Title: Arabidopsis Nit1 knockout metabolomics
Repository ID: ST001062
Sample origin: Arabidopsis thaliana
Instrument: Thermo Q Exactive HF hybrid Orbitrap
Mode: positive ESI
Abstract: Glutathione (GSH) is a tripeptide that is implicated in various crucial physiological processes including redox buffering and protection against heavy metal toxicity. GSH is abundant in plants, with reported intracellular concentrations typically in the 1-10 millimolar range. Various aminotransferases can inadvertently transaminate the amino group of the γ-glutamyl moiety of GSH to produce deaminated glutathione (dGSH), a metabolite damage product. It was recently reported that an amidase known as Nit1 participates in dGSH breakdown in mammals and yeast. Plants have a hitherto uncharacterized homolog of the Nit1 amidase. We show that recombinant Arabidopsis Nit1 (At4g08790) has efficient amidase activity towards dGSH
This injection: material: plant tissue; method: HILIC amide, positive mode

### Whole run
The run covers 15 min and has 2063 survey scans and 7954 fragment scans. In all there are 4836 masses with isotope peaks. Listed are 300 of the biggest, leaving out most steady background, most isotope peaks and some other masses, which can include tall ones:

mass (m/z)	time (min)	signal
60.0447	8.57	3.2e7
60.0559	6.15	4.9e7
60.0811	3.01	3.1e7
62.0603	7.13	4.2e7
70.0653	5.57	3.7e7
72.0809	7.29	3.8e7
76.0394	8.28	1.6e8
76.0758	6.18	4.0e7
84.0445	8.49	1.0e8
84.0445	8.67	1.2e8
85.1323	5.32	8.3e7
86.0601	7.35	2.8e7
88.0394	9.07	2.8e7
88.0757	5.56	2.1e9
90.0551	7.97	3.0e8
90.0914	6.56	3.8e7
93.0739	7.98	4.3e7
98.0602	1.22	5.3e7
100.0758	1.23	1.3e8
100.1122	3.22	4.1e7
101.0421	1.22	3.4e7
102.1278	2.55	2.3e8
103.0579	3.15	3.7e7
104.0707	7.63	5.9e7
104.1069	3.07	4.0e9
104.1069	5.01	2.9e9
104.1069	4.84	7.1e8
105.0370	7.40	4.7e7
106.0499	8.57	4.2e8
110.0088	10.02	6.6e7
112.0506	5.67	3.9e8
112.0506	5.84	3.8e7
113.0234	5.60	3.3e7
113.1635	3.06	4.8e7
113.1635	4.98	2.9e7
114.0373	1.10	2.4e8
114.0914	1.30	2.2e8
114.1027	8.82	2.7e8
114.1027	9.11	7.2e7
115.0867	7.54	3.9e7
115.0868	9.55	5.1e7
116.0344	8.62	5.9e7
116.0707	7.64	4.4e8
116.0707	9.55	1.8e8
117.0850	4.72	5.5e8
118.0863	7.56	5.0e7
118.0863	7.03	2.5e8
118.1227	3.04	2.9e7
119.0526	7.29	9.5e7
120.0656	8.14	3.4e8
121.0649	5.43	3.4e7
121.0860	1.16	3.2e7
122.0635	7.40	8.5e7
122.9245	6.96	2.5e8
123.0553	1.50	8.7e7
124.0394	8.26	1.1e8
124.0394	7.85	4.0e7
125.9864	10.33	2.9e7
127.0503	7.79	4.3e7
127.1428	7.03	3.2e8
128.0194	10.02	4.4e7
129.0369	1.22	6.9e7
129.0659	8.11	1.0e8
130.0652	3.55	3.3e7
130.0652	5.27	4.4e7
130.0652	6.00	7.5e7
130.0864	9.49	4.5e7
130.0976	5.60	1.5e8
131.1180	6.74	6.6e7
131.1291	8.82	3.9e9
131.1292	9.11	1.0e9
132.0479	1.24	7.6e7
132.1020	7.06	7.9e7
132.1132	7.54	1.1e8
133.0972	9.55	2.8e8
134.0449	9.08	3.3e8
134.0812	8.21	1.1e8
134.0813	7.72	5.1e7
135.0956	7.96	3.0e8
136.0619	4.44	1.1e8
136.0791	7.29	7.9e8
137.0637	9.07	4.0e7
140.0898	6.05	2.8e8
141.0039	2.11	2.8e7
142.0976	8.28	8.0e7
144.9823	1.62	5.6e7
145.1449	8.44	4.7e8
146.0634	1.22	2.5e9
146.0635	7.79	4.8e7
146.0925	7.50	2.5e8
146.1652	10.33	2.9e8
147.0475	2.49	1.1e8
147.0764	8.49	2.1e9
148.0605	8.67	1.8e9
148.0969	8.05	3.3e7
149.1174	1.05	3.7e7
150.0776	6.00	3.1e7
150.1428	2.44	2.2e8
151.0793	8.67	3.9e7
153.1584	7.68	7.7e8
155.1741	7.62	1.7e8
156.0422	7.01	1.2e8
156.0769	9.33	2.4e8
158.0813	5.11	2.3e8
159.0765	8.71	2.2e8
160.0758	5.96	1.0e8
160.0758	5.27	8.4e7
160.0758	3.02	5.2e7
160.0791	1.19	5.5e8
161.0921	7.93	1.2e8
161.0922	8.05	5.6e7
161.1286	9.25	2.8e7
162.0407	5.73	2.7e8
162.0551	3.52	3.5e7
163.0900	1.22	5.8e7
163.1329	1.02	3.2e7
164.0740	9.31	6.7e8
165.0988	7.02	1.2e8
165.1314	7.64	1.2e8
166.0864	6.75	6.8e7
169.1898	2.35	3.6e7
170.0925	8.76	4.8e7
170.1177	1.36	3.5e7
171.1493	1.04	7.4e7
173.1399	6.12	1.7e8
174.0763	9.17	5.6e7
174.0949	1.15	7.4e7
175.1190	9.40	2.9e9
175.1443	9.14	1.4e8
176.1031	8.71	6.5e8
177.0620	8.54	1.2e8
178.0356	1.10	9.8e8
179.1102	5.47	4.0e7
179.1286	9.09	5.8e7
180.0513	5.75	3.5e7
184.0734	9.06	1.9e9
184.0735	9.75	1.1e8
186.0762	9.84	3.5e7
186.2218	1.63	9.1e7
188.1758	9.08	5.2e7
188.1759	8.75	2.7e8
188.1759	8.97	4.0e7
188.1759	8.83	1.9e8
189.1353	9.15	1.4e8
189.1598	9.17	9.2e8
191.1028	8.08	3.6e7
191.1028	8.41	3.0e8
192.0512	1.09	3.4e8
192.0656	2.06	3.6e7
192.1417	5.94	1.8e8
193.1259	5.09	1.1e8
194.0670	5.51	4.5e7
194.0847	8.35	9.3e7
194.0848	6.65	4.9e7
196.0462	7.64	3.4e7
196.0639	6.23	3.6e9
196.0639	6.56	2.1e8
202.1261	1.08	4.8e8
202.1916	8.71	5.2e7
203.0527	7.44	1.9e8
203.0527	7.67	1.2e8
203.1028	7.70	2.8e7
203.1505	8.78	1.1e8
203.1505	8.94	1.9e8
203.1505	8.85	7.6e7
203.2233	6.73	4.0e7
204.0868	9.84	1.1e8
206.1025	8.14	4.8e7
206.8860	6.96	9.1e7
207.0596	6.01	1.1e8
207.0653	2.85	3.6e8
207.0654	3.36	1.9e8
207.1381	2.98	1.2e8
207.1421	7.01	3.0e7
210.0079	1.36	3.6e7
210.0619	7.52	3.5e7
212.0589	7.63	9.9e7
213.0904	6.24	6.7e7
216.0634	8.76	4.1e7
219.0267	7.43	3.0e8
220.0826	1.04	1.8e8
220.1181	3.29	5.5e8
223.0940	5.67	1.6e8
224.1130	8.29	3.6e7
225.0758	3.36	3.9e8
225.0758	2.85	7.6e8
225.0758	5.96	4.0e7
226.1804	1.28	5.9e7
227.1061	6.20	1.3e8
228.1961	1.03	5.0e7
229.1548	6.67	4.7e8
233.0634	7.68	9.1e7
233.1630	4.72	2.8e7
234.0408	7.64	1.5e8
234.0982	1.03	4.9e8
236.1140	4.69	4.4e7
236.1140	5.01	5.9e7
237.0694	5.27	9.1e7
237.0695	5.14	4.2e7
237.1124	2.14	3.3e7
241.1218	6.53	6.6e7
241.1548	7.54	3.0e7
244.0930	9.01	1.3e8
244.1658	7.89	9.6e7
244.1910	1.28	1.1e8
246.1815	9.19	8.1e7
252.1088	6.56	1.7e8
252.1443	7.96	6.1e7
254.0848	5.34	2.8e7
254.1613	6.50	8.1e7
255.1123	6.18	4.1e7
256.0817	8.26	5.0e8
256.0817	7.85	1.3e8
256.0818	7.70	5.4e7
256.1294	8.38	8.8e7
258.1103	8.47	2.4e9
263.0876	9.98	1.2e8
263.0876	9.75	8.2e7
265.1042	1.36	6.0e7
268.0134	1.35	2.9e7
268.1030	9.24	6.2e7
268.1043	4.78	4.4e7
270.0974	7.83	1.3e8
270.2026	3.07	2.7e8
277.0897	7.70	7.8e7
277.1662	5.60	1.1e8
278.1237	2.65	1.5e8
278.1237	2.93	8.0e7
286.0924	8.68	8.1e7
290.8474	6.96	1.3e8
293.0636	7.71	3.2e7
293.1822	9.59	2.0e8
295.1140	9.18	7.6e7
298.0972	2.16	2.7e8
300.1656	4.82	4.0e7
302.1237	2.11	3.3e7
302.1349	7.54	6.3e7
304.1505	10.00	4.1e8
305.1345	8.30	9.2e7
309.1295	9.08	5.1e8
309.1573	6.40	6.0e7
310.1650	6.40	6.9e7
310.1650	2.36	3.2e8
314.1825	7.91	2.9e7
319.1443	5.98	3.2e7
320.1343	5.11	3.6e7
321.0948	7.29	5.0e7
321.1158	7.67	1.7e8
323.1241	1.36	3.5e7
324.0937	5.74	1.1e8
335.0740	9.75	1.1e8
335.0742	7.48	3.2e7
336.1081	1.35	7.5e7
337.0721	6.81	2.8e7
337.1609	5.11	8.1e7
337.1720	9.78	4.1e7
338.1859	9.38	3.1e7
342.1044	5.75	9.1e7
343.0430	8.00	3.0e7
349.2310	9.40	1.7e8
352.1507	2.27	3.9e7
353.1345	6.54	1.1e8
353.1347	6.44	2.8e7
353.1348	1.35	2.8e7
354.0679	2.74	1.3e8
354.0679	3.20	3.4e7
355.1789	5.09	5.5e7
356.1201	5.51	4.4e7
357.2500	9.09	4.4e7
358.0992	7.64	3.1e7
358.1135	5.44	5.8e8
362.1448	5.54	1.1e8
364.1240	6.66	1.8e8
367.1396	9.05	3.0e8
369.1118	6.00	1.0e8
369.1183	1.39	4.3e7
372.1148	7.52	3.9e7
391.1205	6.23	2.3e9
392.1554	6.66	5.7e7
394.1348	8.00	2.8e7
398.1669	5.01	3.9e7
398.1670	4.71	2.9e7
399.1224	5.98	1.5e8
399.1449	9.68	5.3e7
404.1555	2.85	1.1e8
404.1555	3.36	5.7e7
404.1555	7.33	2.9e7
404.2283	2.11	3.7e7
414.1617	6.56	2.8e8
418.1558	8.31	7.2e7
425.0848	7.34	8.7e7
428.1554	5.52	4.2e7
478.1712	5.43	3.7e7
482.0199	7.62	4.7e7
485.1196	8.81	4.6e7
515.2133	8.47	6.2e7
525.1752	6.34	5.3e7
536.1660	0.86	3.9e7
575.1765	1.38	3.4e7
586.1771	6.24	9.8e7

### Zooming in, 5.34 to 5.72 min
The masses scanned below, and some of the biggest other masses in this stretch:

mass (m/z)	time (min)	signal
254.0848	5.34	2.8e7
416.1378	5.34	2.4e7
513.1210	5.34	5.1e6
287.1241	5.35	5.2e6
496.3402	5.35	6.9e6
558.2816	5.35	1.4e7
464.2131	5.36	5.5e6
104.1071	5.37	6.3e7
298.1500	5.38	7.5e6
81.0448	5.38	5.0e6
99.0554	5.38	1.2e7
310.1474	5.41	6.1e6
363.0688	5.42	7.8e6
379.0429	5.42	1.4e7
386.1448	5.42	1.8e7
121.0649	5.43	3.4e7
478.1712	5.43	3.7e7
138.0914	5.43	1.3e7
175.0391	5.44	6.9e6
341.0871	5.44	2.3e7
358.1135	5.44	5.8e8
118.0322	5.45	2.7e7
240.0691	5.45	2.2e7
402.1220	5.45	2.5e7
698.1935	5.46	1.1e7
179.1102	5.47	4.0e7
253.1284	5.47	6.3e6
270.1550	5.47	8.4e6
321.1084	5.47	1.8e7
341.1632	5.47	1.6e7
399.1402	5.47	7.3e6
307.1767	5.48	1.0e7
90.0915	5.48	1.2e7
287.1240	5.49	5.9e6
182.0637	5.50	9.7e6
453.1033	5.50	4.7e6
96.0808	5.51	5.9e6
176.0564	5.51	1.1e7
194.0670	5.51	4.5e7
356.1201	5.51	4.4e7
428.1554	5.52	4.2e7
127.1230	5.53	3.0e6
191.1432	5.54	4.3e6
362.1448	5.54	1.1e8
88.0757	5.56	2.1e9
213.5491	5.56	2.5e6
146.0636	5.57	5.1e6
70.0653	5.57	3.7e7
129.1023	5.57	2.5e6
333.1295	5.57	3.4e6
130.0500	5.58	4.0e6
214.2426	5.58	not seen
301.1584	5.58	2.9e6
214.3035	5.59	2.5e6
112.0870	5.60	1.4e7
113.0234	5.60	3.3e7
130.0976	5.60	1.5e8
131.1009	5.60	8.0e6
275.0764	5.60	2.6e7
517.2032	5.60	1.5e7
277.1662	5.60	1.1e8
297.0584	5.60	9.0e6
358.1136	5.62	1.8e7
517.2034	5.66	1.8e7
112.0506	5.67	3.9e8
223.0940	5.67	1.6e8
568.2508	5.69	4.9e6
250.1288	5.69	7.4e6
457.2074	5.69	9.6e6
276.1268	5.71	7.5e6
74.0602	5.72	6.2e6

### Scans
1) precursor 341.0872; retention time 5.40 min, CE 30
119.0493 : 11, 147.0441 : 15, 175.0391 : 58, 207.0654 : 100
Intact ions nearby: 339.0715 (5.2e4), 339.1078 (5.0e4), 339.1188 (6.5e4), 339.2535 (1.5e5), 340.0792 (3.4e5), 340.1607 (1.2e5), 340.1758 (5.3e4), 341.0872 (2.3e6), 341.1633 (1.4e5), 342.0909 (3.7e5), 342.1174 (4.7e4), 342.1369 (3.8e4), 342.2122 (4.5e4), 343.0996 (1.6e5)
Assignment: Level 3: C15H16O9 | [M+H]+ | Sinapoyl malate or isomer | COc1cc(C=CC(=O)OC(CC(=O)O)C(=O)O)cc(OC)c1O. Belongs to Phenylpropanoids and polyketides / Cinnamic acids and derivatives.
Fragment ions:
  119.0493 C8H7O+
  147.0441 C9H7O2+
  175.0391 C10H7O3+
  207.0654 C11H11O4+

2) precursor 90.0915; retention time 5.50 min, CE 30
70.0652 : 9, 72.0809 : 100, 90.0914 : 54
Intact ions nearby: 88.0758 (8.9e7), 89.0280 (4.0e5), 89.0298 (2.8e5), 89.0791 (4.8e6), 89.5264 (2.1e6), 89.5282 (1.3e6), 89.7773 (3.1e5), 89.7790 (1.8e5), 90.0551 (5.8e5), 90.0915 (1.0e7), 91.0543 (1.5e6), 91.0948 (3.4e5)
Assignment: [M+H]+ of C4H11NO, probably Dimethylethanolamine, CN(C)CCO. Confidence 0.77. Class: Organonitrogen compounds.
Ranked candidates for C4H11NO [M+H]+:
  Dimethylethanolamine, CN(C)CCO, p=77%
  none of these, p=23%
Fragment ions:
  72.0809 C4H10N+
  90.0914 precursor

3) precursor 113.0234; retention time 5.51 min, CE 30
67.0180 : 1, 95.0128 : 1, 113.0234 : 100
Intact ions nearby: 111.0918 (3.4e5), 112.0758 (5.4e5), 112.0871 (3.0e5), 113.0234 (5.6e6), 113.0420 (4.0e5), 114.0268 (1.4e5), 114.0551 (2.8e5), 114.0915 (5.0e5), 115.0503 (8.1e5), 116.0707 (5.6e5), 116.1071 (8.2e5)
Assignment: C5H5O3+; most likely C5H4O3 as [M+H]+. No structure assigned. Confidence 0.96.
Ranked candidates for C5H4O3 [M+H]+:
  3-Hydroxy-4H-pyran-4-one, O=c1ccocc1O, p=9%
  3-hydroxy-2H-pyran-2-one, O=c1occcc1O, p=4%
  5-hydroxypyran-2-one, O=c1ccc(O)co1, p=4%
  none of these, p=83%
Fragment ions:
  67.0180 C4H3O+
  95.0128 C5H3O2+
  113.0234 precursor

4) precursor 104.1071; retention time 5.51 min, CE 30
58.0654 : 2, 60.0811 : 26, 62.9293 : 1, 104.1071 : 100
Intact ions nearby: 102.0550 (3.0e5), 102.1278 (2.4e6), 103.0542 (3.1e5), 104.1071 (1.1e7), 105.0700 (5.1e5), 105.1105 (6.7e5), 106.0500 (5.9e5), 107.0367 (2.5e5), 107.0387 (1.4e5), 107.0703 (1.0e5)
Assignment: Best structure, with high confidence: Choline, C[N+](C)(C)CCO (C5H14NO, [M]+). Confidence 0.93. Class: Organonitrogen compounds.
Ranked candidates for C5H14NO [M]+:
  Choline, C[N+](C)(C)CCO, p=93%
  none of these, p=7%
Fragment ions:
  58.0654 C3H8N+ dimethyliminium
  60.0811 C3H10N+ protonated trimethylamine
  104.1071 precursor

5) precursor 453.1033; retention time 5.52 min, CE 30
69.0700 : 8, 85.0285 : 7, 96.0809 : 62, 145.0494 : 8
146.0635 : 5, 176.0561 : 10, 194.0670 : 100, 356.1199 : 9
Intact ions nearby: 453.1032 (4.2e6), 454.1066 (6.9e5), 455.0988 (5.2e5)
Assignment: [M+NH4]+ of C13H25NO9S3; best candidate, uncertain: 5-Methylthio-n-pentyl glucosinolate, CSCCCCCC(=NOS(=O)(=O)O)SC1OC(CO)C(O)C(O)C1O. Confidence 0.66. Class: Organooxygen compounds.
Ranked candidates for C13H25NO9S3 [M+NH4]+:
  5-Methylthio-n-pentyl glucosinolate, CSCCCCCC(=NOS(=O)(=O)O)SC1OC(CO)C(O)C(O)C1O, p=66%
  none of these, p=34%
Fragment ions:
  69.0700 C5H9+
  85.0285 C4H5O2+
  96.0809 C6H10N+
  145.0494 C6H9O4+
  146.0635 C6H12NOS+
  356.1199 C13H26NO6S2+

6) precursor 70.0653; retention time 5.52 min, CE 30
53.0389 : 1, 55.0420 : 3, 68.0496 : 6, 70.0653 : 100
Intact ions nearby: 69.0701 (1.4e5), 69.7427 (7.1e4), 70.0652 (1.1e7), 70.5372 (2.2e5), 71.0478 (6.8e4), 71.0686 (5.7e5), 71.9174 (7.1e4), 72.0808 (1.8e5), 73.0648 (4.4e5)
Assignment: Ion formula C4H8N+; adduct and structure open.

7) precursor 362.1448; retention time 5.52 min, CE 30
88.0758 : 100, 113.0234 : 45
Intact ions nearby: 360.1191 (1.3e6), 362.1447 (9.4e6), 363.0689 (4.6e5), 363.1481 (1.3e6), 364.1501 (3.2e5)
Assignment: Best ion formula, uncertain: C15H24NO9+. Confidence 0.67.
Fragment ions:
  88.0758 C4H10NO+
  113.0234 C5H5O3+

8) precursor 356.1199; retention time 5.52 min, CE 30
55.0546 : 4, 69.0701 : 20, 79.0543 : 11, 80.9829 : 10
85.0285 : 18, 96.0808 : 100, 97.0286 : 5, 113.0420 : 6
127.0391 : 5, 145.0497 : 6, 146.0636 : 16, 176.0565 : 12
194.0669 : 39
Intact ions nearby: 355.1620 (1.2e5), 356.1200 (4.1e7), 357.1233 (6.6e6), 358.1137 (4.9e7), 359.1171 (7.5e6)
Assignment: [M+H]+ of C13H25NO6S2, probably 5-Methylthiopentyldesulfoglucosinolate, CSCCCCCC(=NO)SC1OC(CO)C(O)C(O)C1O. Confidence 0.70. Class: Organooxygen compounds.
Ranked candidates for C13H25NO6S2 [M+H]+:
  5-Methylthiopentyldesulfoglucosinolate, CSCCCCCC(=NO)SC1OC(CO)C(O)C(O)C1O, p=70%
  C[S+]([O-])CCCCCC(=N)SC1OC(CO)C(O)C(O)C1O, p=4%
  none of these, p=26%
Fragment ions:
  55.0546 C4H7+
  69.0701 C5H9+
  79.0543 C6H7+
  85.0285 C4H5O2+
  96.0808 C6H10N+
  97.0286 C5H5O2+
  113.0420 C6H9S+
  127.0391 C6H7O3+
  145.0497 C6H9O4+
  146.0636 C6H12NOS+
  176.0565 C7H14NS2+
  194.0669 C7H16NOS2+

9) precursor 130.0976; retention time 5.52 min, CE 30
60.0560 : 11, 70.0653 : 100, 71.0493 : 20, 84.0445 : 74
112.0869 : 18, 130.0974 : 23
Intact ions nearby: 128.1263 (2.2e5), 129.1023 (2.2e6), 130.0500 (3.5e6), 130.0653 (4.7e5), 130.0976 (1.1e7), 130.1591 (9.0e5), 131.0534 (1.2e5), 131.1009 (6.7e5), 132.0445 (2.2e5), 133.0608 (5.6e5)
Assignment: Ion formula C5H12N3O+; adduct and structure open. May be an in-source fragment. Confidence 1.00.
Fragment ions:
  70.0653 C4H8N+
  71.0493 C4H7O+
  84.0445 C4H6NO+
  112.0869 C5H10N3+
  130.0974 precursor

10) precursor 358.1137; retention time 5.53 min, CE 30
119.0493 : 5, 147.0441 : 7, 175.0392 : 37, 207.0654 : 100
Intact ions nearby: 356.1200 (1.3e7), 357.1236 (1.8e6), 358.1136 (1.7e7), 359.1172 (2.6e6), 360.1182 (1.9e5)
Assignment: Comes out with scan 1, and together they fit one molecule, C15H16O9, as [M+H]+ there and [M+NH4]+ here. That would make the ion C15H20NO9+.
Fragment ions:
  119.0493 C8H7O+
  147.0441 C9H7O2+
  175.0392 C10H7O3+
  207.0654 C11H11O4+

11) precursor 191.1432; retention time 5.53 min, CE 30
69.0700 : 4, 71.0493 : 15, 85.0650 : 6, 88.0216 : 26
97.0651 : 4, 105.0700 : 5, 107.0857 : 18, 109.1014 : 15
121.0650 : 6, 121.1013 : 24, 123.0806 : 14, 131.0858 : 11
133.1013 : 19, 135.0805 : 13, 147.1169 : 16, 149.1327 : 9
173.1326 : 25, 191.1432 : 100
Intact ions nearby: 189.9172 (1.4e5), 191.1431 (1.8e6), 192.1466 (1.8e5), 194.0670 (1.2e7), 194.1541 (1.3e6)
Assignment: Ion formula C13H19O+; adduct and structure open. Confidence 1.00.
Fragment ions:
  69.0700 C5H9+
  71.0493 C4H7O+
  85.0650 C5H9O+
  97.0651 C6H9O+
  105.0700 C8H9+
  107.0857 C8H11+
  109.1014 C8H13+
  121.0650 C8H9O+
  121.1013 C9H13+
  123.0806 C8H11O+
  131.0858 C10H11+
  133.1013 C10H13+
  135.0805 C9H11O+
  147.1169 C11H15+
  149.1327 C11H17+
  173.1326 C13H17+
  191.1432 precursor

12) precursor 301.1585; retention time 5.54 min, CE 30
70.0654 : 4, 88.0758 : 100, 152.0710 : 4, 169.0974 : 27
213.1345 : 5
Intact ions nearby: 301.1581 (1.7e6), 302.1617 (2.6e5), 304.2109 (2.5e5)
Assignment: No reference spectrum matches. Tentative formulas, best first: C14H25N2O3S+ 0.74. If right, neutral C14H24N2O3S, [M+H]+. If C14H25N2O3S+: fragments: 169.0974 C8H13N2O2+, 152.0710 C8H10NO2+, 88.0758 C4H10NO+, 70.0654 C4H8N+.

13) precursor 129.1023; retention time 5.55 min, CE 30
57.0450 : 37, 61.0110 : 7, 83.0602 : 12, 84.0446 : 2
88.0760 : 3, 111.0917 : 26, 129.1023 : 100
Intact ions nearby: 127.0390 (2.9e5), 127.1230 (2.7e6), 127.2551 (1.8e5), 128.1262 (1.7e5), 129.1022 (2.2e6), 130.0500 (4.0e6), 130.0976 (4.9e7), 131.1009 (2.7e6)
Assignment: Ion formula C6H13N2O+; adduct and structure open. Confidence 0.99.
Fragment ions:
  57.0450 C2H5N2+
  83.0602 C4H7N2+
  84.0446 C4H6NO+
  88.0760 C4H10NO+
  111.0917 C6H11N2+
  129.1023 precursor

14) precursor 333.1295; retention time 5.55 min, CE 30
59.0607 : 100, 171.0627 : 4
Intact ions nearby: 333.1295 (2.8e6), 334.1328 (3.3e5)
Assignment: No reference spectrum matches. Tentative formulas, best first: C13H21N2O8+ 0.89. If right, neutral C13H20N2O8, [M+H]+. Low-mass fragments fit 59.0607 C2H7N2+.

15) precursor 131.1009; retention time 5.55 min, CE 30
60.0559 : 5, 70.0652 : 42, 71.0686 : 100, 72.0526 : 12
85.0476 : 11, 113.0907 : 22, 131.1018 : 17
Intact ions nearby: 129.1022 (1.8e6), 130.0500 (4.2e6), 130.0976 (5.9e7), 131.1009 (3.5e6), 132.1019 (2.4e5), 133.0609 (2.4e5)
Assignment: Ion formula C5H12N3O+; adduct and structure open. What was isolated is the M+1 isotope of that ion.

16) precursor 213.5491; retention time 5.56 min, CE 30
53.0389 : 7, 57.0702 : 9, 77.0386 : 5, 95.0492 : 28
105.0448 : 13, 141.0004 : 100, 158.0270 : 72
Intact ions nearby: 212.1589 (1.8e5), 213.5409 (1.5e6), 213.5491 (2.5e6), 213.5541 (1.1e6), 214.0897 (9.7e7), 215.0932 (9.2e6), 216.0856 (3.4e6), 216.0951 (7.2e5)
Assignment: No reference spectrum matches. Formula: undetermined. The spectrum may be mixed.

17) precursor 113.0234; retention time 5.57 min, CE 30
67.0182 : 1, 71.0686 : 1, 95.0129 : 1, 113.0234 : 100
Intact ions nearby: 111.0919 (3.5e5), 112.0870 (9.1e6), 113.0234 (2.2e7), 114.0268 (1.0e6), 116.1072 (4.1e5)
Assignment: C5H5O3+; most likely C5H4O3 as [M+H]+. No structure assigned. Confidence 0.93.
Ranked candidates for C5H4O3 [M+H]+:
  3-Hydroxy-4H-pyran-4-one, O=c1ccocc1O, p=13%
  3-hydroxy-2H-pyran-2-one, O=c1occcc1O, p=7%
  5-hydroxypyran-2-one, O=c1ccc(O)co1, p=5%
  none of these, p=75%
Fragment ions:
  67.0182 C4H3O+
  95.0129 C5H3O2+
  113.0234 precursor

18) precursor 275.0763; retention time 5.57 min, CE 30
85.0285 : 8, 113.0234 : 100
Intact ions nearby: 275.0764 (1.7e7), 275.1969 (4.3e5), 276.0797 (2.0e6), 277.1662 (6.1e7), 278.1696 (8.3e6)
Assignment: Tentatively Erigeroside, O=c1ccocc1OC1OC(CO)C(O)C(O)C1O or a related isomer (C11H14O8, [M+H]+). Confidence 0.54. Class: Organooxygen compounds.
Fragment ions:
  85.0285 C4H5O2+
  113.0234 C5H5O3+

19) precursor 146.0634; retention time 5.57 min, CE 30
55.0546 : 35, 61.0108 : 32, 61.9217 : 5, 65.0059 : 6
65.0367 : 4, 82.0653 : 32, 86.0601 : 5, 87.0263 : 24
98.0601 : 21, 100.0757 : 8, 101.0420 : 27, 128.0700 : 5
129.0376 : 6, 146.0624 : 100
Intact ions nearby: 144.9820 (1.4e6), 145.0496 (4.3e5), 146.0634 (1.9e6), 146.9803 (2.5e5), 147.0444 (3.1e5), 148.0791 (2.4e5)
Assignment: Ion formula C6H12NOS+; adduct and structure open. Confidence 1.00. Class: Sulfoxides.
Fragment ions:
  55.0546 C4H7+
  61.0108 C2H5S+
  65.0059 CH5OS+
  82.0653 C5H8N+
  86.0601 C4H8NO+
  87.0263 C4H7S+
  98.0601 C5H8NO+
  100.0757 C5H10NO+
  101.0420 C5H9S+
  129.0376 C6H9OS+
  146.0624 precursor

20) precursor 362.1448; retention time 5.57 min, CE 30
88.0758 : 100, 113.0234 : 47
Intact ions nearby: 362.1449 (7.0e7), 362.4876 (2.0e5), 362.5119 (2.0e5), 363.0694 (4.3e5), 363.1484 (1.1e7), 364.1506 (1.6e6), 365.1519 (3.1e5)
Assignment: Best ion formula, uncertain: C15H24NO9+. Confidence 0.67.
Fragment ions:
  88.0758 C4H10NO+
  113.0234 C5H5O3+

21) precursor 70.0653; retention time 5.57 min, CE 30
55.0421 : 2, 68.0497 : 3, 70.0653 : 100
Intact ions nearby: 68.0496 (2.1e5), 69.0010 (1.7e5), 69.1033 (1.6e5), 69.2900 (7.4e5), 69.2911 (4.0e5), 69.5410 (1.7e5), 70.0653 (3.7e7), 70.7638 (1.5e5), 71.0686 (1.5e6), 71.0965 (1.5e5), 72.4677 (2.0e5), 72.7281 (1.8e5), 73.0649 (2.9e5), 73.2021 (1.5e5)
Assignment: Ion formula C4H8N+; adduct and structure open.

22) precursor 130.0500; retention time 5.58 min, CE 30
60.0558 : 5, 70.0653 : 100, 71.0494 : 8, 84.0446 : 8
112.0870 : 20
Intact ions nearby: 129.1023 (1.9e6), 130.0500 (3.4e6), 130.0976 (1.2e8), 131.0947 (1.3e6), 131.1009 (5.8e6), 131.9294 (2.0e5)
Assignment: Ion formula C5H8NO3+; adduct and structure open. Confidence 1.00. Class: Carboxylic acids and derivatives.
Ranked candidates:
  Pyroglutamic acid, O=C1CCC(C(=O)O)N1 as [M+H]+, p=22%
  glutamic acid, NC(CCC(=O)O)C(=O)O as [M+H-H2O]+, p=9%
  4-Oxoproline, O=C1CNC(C(=O)O)C1 as [M+H]+, p=4%
  none of these, p=65%
Fragment ions:
  71.0494 C4H7O+
  84.0446 C4H6NO+

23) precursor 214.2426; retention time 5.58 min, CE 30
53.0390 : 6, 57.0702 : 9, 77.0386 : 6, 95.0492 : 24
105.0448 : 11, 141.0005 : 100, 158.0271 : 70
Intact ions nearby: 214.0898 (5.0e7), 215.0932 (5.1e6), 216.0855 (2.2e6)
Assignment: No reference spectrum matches. Formula: undetermined.

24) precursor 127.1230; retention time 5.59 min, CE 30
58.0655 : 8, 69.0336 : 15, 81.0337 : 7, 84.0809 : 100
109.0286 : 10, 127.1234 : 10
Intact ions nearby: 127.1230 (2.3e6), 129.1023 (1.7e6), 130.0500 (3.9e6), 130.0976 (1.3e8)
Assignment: Ion formula C7H15N2+; adduct and structure open. Confidence 0.99.
Fragment ions:
  58.0655 C3H8N+
  84.0809 C5H10N+
  127.1234 precursor

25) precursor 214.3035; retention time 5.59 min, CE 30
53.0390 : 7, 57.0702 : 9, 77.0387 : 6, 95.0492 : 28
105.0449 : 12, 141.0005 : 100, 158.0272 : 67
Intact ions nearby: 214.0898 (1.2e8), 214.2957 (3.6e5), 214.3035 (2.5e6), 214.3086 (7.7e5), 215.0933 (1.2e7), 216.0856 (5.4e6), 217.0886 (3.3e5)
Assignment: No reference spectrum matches. Formula: undetermined. The spectrum may be mixed.

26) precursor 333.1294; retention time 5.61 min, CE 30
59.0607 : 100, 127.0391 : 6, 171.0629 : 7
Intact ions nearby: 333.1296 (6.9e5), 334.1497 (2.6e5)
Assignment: Formula only (level 4): C13H20N2O8, [M+H]+.
Fragment ions:
  59.0607 C2H7N2+
  127.0391 C6H7O3+

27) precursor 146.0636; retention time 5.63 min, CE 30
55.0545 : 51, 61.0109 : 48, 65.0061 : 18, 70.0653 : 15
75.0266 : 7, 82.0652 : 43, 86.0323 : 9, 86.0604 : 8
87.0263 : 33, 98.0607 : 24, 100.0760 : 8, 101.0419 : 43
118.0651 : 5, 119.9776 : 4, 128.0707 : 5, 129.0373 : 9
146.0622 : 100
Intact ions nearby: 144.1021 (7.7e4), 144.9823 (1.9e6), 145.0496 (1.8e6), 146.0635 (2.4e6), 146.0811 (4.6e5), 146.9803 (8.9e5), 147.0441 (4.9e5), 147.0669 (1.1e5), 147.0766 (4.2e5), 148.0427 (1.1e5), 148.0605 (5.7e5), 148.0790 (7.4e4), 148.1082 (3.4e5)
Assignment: Ion formula C6H12NOS+; adduct and structure open. Confidence 1.00.
Fragment ions:
  55.0545 C4H7+
  61.0109 C2H5S+
  65.0061 CH5OS+
  70.0653 C4H8N+
  75.0266 C3H7S+
  82.0652 C5H8N+
  86.0604 C4H8NO+
  87.0263 C4H7S+
  98.0607 C5H8NO+
  100.0760 C5H10NO+
  101.0419 C5H9S+
  129.0373 C6H9OS+
  146.0622 precursor

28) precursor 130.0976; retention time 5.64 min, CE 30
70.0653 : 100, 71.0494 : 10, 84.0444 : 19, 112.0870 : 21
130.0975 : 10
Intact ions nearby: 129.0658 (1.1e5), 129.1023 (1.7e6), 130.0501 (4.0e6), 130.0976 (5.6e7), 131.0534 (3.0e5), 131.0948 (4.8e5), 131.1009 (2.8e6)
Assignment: C5H12N3O+; most likely C5H11N3O as [M+H]+. No structure assigned. Confidence 0.87.
Ranked candidates for C5H11N3O [M+H]+:
  4-guanidinobutanal, N=C(N)NCCCC=O, p=18%
  2-hydroxypyrrolidine-1-carboximidamide, N=C(N)N1CCCC1O, p=15%
  none of these, p=67%
Fragment ions:
  70.0653 C4H8N+
  71.0494 C4H7O+
  84.0444 C4H6NO+
  112.0870 C5H10N3+
  130.0975 precursor

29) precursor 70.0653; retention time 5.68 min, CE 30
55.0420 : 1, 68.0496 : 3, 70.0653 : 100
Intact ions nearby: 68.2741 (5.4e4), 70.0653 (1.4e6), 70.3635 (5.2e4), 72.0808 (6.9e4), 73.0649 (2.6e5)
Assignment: Ion formula C4H8N+; adduct and structure open.

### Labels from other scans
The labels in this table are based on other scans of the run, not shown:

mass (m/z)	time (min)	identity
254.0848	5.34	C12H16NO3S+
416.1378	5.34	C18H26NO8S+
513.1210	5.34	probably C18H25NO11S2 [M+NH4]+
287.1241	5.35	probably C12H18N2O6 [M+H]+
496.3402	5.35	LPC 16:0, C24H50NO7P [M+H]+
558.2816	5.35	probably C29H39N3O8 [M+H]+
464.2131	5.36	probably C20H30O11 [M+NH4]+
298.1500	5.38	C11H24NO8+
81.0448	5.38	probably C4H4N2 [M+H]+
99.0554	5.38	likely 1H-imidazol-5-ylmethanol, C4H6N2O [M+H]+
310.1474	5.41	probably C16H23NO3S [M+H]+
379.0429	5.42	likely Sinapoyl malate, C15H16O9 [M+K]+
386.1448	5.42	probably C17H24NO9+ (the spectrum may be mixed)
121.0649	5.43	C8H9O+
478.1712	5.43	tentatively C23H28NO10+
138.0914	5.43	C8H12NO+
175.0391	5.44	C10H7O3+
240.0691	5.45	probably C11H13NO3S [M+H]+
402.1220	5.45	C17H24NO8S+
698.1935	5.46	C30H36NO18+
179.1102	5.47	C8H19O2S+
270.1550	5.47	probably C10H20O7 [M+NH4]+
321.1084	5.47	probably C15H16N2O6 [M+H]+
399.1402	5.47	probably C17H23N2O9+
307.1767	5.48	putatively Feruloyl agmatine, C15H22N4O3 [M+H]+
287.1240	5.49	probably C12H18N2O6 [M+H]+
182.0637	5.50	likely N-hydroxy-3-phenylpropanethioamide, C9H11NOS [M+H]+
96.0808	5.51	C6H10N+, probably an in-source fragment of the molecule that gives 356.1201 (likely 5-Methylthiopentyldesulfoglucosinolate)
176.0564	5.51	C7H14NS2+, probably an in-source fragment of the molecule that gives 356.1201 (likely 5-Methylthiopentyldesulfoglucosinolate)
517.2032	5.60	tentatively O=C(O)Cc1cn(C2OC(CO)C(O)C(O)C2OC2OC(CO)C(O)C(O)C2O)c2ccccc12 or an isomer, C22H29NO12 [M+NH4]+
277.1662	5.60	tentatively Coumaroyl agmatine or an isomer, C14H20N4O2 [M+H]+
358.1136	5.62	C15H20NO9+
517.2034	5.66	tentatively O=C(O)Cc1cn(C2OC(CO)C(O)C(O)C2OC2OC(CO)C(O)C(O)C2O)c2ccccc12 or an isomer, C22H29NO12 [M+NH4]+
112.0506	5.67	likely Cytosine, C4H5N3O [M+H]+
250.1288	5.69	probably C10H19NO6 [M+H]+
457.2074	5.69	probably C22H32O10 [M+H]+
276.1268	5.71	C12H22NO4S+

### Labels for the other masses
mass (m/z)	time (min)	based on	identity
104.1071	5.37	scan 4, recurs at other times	Choline, C5H14NO [M]+ (perhaps background, or a peak's tail)
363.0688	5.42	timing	probably [M+Na]+ of the molecule that gives 379.0429 (likely Sinapoyl malate)
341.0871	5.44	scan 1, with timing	probably [M+H]+ of the molecule that gives 379.0429 (likely Sinapoyl malate)
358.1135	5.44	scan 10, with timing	probably [M+NH4]+ of the molecule that gives 379.0429 (likely Sinapoyl malate)
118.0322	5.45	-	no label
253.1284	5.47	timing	probably [M+H]+ of the molecule that gives 270.1550 (C10H20O7)
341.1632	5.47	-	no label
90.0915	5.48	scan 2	likely Dimethylethanolamine, C4H11NO [M+H]+
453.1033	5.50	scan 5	tentatively 5-Methylthio-n-pentyl glucosinolate, C13H25NO9S3 [M+NH4]+
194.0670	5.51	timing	probably an in-source fragment of the molecule that gives 356.1201 (likely 5-Methylthiopentyldesulfoglucosinolate)
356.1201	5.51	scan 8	likely 5-Methylthiopentyldesulfoglucosinolate, C13H25NO6S2 [M+H]+
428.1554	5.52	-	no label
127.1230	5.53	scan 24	C7H15N2+
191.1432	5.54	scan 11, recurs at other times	C13H19O+ (perhaps background, or a peak's tail)
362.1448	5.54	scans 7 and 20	tentatively C15H24NO9+
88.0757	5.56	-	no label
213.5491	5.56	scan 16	no label
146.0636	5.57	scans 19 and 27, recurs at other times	C6H12NOS+ (perhaps background, or a peak's tail)
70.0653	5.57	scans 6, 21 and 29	probably C4H8N+
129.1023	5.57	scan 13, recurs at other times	C6H13N2O+ (perhaps background, or a peak's tail)
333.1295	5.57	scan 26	probably C13H20N2O8 [M+H]+
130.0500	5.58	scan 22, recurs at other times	C5H8NO3+ (perhaps background, or a peak's tail)
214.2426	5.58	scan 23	no label
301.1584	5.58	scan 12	no label
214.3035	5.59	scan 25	no label
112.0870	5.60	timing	probably [M+H-H2O]+ of the molecule that gives 130.0976 (C5H11N3O)
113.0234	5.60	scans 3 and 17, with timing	C5H5O3+, probably an in-source fragment of the molecule that gives 275.0764 (tentatively Erigeroside or an isomer)
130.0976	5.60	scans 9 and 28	probably C5H11N3O [M+H]+
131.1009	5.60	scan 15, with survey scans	probably an isotope peak of 130.0976
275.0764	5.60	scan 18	tentatively Erigeroside or an isomer, C11H14O8 [M+H]+
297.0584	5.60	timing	probably [M+Na]+ of the molecule that gives 275.0764 (tentatively Erigeroside or an isomer)
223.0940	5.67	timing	probably [2M+H]+ of the molecule that gives 112.0506 (likely Cytosine)
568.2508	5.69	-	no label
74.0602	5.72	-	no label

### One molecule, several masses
- At 5.42 min, 4 masses probably come from one molecule, likely Sinapoyl malate (C15H16O9): 379.0429 [M+K]+, 341.0871 [M+H]+, 363.0688 [M+Na]+ and 358.1135 [M+NH4]+.
- At 5.47 min, 2 masses probably come from one molecule, C10H20O7: 270.1550 [M+NH4]+ and 253.1284 [M+H]+.
- At 5.51 min, 4 masses probably come from one molecule, likely 5-Methylthiopentyldesulfoglucosinolate (C13H25NO6S2): 356.1201 [M+H]+, 96.0808 fragment, 176.0564 fragment and 194.0670 fragment.
- At 5.60 min, 3 masses probably come from one molecule, tentatively Erigeroside or an isomer (C11H14O8): 275.0764 [M+H]+, 297.0584 [M+Na]+ and 113.0234 fragment.
- At 5.60 min, 2 masses probably come from one molecule, C5H11N3O: 130.0976 [M+H]+ and 112.0870 [M+H-H2O]+.
- At 5.67 min, 2 masses probably come from one molecule, likely Cytosine (C4H5N3O): 112.0506 [M+H]+ and 223.0940 [2M+H]+.